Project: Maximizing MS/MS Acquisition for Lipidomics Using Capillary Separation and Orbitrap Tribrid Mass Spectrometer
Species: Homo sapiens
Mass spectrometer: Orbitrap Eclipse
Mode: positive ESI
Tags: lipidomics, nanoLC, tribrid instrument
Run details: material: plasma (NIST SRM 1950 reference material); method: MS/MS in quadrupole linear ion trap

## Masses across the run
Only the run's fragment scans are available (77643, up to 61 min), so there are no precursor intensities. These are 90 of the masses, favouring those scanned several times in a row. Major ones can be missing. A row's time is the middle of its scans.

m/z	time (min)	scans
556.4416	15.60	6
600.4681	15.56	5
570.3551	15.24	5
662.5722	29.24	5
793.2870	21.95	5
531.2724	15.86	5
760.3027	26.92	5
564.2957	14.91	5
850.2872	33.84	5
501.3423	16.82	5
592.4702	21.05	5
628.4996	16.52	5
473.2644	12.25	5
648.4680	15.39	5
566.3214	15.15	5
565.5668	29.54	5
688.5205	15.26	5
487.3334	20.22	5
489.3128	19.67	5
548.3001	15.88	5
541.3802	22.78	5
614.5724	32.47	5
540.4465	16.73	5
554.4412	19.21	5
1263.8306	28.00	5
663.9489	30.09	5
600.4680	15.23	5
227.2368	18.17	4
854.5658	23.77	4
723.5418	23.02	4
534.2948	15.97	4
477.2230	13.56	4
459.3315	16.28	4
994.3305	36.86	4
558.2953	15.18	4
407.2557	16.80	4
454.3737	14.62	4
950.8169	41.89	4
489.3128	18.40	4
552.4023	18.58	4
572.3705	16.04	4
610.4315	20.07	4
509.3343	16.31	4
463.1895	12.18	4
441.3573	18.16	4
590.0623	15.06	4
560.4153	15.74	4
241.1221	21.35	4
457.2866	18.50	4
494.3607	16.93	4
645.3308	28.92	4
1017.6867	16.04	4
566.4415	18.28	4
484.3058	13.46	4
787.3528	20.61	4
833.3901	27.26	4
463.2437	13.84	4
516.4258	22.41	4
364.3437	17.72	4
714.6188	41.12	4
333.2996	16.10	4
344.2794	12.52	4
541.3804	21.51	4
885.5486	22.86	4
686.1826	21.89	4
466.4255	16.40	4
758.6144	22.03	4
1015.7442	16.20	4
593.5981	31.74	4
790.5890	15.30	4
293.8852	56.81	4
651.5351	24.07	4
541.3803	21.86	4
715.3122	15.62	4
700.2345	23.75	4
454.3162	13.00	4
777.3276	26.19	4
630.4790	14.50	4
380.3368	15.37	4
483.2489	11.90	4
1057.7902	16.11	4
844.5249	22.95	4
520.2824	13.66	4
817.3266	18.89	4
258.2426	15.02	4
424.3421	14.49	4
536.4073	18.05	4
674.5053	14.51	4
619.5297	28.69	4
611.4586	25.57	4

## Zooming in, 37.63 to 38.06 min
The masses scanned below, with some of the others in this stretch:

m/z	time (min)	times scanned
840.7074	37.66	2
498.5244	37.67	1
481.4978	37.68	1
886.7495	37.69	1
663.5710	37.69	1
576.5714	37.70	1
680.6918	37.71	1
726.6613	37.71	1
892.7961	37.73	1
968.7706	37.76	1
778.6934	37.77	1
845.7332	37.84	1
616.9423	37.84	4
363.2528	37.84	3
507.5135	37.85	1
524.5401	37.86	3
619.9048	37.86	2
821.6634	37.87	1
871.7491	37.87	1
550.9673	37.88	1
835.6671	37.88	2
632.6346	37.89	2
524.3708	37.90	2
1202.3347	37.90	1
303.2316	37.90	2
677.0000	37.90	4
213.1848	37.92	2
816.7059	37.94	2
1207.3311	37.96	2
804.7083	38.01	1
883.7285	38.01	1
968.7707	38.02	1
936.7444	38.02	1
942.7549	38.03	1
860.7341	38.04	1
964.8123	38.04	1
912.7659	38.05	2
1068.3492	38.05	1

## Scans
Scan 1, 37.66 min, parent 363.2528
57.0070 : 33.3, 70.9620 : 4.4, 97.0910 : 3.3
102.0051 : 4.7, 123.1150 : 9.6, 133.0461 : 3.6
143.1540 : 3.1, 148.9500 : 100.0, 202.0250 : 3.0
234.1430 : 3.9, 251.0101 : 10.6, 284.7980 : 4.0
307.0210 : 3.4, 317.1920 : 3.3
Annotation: Tentative composition C22H35O4+. Some main peaks are unassigned, so the spectrum may be mixed.

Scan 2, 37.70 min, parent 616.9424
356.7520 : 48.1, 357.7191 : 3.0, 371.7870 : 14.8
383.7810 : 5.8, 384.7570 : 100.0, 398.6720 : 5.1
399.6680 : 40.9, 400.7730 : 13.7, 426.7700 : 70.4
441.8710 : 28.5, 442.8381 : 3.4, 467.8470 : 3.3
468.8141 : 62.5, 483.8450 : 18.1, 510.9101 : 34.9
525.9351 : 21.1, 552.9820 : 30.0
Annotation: Likely inorganic or metal-containing ion.

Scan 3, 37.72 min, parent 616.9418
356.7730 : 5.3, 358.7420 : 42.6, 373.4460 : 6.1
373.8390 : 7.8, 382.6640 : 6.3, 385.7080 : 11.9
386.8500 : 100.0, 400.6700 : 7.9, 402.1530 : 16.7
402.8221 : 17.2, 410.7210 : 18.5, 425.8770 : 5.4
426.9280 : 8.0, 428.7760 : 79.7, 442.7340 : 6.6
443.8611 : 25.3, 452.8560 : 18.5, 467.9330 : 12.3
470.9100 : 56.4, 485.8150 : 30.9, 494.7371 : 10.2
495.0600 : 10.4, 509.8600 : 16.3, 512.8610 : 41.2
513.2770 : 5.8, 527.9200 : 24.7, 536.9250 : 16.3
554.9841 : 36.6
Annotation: Likely inorganic or metal-containing ion.

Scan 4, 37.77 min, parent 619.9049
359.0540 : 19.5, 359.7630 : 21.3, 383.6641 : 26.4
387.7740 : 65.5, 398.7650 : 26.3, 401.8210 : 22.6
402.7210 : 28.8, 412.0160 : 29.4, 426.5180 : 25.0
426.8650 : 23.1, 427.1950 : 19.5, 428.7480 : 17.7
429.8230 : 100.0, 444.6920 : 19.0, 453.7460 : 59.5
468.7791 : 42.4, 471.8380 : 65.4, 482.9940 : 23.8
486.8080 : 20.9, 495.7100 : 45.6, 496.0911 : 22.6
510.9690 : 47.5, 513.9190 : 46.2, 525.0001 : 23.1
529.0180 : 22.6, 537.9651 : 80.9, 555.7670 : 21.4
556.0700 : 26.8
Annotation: Likely inorganic or metal-containing ion.

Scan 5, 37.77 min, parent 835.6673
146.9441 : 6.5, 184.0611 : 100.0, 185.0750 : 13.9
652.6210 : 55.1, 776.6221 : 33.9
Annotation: Tentative composition C47H93N2NaO6P+. Another ion of the same compound would help confirm this.

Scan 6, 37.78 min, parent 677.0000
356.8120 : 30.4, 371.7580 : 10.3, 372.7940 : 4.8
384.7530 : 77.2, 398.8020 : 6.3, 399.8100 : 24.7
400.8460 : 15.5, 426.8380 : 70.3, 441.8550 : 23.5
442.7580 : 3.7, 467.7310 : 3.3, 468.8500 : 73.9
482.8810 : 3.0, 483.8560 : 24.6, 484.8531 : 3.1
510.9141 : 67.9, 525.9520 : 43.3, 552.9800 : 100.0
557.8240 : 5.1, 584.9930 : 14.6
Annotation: Likely inorganic or metal-containing ion. A better scan would help confirm this.

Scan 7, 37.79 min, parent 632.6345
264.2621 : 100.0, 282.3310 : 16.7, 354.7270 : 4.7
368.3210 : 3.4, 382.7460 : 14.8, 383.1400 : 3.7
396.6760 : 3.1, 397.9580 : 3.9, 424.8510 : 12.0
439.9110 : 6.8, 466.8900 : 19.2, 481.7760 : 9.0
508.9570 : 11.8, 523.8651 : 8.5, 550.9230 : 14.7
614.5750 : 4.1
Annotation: Tentative composition C42H82NO2+. Some main peaks are unassigned, so the spectrum may be mixed.

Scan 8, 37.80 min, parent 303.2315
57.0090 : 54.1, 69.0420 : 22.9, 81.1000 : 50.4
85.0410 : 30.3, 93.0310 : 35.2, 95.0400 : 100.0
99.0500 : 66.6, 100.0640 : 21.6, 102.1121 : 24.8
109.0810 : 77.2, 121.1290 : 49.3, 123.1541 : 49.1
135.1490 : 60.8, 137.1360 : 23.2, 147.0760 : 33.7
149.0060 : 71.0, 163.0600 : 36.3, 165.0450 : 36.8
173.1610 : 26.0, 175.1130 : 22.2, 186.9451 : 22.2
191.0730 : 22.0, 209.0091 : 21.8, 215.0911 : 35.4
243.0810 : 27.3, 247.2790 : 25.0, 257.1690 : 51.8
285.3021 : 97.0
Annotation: Formula: undetermined. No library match.

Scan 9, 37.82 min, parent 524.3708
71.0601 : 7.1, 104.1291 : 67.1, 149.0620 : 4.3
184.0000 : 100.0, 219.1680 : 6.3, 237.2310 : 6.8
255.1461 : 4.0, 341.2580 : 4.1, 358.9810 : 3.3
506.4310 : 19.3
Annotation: Tentative composition C26H55NO7P+. Likely class: Glycerophospholipids.
Fragment ions:
- 184.0000 C3H7NO6P+

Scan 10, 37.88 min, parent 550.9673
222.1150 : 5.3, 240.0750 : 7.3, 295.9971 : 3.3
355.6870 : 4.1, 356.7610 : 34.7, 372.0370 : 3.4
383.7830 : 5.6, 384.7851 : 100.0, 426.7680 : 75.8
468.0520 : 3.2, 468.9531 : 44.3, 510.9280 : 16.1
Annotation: Likely inorganic or metal-containing ion.

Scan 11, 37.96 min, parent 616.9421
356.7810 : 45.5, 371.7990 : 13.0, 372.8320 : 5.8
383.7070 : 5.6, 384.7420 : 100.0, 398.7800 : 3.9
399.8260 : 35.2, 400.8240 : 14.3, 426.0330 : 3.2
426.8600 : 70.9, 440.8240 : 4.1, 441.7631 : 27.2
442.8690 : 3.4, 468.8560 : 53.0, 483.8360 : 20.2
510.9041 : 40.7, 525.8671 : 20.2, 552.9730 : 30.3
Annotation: Likely inorganic or metal-containing ion.

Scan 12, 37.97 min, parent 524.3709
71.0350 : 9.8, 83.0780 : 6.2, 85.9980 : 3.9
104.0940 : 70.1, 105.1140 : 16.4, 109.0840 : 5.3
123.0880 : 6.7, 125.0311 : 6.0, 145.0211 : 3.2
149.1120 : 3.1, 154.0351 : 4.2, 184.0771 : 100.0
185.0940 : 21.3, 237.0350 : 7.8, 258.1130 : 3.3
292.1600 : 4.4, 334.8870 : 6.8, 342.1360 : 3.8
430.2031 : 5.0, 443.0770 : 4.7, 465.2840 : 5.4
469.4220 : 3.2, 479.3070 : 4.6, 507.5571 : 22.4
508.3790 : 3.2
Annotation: Composition C26H55NO7P+; not identified further.

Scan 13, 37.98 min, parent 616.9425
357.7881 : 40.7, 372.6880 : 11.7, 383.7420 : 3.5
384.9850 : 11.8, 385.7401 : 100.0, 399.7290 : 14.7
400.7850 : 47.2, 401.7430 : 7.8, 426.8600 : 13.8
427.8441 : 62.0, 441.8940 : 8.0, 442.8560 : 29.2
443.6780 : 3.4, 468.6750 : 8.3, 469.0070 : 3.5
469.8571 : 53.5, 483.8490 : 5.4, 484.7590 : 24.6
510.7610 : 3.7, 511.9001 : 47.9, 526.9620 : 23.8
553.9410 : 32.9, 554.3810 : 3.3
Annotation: Likely inorganic or metal-containing ion.

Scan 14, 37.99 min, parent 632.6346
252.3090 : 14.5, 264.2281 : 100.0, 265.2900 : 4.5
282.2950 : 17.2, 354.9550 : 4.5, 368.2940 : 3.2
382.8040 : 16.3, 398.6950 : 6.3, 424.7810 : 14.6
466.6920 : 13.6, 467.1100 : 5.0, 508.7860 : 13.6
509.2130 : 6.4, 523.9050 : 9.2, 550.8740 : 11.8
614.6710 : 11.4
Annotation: Tentative composition C42H82NO2+. A better scan would help confirm this. Some main peaks are unassigned, so the spectrum may be mixed.

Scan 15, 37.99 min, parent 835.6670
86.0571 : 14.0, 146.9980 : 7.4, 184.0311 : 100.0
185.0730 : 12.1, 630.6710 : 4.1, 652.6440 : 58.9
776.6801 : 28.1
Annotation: Likely the lipid SM 42:2;O2 (C47H93N2O6P, [M+Na]+). Another ion of the same compound would help confirm this.

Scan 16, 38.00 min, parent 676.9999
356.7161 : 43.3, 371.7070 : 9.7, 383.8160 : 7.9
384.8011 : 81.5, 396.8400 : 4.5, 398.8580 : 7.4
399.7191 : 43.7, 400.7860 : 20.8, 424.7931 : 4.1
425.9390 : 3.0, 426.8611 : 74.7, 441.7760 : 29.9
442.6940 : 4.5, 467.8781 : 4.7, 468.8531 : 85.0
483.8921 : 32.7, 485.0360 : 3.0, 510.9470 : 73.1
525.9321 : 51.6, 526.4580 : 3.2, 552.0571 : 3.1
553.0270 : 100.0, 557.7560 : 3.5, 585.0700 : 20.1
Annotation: Likely inorganic or metal-containing ion.

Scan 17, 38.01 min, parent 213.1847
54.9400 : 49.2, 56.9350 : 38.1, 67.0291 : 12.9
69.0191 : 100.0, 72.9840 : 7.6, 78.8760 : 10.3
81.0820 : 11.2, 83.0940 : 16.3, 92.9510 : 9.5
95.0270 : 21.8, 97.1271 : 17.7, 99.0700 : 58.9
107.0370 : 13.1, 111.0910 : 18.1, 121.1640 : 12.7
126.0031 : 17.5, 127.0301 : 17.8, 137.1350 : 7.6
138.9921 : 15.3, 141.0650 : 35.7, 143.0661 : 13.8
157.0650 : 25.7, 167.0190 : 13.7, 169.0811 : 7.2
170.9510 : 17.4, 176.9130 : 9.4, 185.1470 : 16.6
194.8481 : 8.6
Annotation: Tentative composition C13H25O2+. Some main peaks are unassigned, so the spectrum may be mixed.

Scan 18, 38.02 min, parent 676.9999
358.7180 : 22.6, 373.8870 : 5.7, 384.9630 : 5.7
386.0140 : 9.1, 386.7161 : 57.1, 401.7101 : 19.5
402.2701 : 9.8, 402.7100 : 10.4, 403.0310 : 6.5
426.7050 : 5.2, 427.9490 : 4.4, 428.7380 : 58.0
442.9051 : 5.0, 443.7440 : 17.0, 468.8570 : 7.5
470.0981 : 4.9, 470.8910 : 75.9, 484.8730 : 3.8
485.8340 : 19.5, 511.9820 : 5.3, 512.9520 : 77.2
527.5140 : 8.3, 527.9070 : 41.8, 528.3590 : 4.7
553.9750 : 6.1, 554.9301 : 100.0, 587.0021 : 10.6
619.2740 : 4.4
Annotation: Likely inorganic or metal-containing ion.

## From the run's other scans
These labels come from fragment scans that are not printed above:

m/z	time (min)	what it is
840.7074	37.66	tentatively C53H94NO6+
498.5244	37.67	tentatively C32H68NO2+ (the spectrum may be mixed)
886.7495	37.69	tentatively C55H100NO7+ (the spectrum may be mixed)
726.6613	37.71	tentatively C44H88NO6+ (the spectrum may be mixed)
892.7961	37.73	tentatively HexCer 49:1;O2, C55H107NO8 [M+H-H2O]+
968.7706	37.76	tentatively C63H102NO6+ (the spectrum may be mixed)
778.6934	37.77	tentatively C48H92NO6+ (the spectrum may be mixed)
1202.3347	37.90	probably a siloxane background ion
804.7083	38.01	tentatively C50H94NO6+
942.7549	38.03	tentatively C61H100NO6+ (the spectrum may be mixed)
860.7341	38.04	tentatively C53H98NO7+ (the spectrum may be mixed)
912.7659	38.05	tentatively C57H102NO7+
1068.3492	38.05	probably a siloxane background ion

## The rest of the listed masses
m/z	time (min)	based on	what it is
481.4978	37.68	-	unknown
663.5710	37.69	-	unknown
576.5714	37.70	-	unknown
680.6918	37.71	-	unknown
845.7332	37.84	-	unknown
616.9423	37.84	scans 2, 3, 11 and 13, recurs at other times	probably an inorganic or metal-containing ion (perhaps background, or a peak's tail)
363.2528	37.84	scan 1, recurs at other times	tentatively C22H35O4+ (the spectrum may be mixed) (perhaps background, or a peak's tail)
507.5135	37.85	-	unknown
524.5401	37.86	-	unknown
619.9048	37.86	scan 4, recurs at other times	probably an inorganic or metal-containing ion (perhaps background, or a peak's tail)
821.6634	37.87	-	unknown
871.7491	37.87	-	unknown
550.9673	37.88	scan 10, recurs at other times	probably an inorganic or metal-containing ion (perhaps background, or a peak's tail)
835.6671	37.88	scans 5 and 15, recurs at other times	likely SM 42:2;O2, C47H93N2O6P [M+Na]+ (perhaps background, or a peak's tail)
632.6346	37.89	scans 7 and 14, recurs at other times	tentatively C42H82NO2+ (the spectrum may be mixed) (perhaps background, or a peak's tail)
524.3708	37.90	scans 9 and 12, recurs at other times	tentatively C26H55NO7P+ (perhaps background, or a peak's tail)
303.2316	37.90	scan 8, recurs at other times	unknown (perhaps background, or a peak's tail)
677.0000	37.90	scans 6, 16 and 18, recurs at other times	probably an inorganic or metal-containing ion (perhaps background, or a peak's tail)
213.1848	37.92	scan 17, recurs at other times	tentatively C13H25O2+ (the spectrum may be mixed) (perhaps background, or a peak's tail)
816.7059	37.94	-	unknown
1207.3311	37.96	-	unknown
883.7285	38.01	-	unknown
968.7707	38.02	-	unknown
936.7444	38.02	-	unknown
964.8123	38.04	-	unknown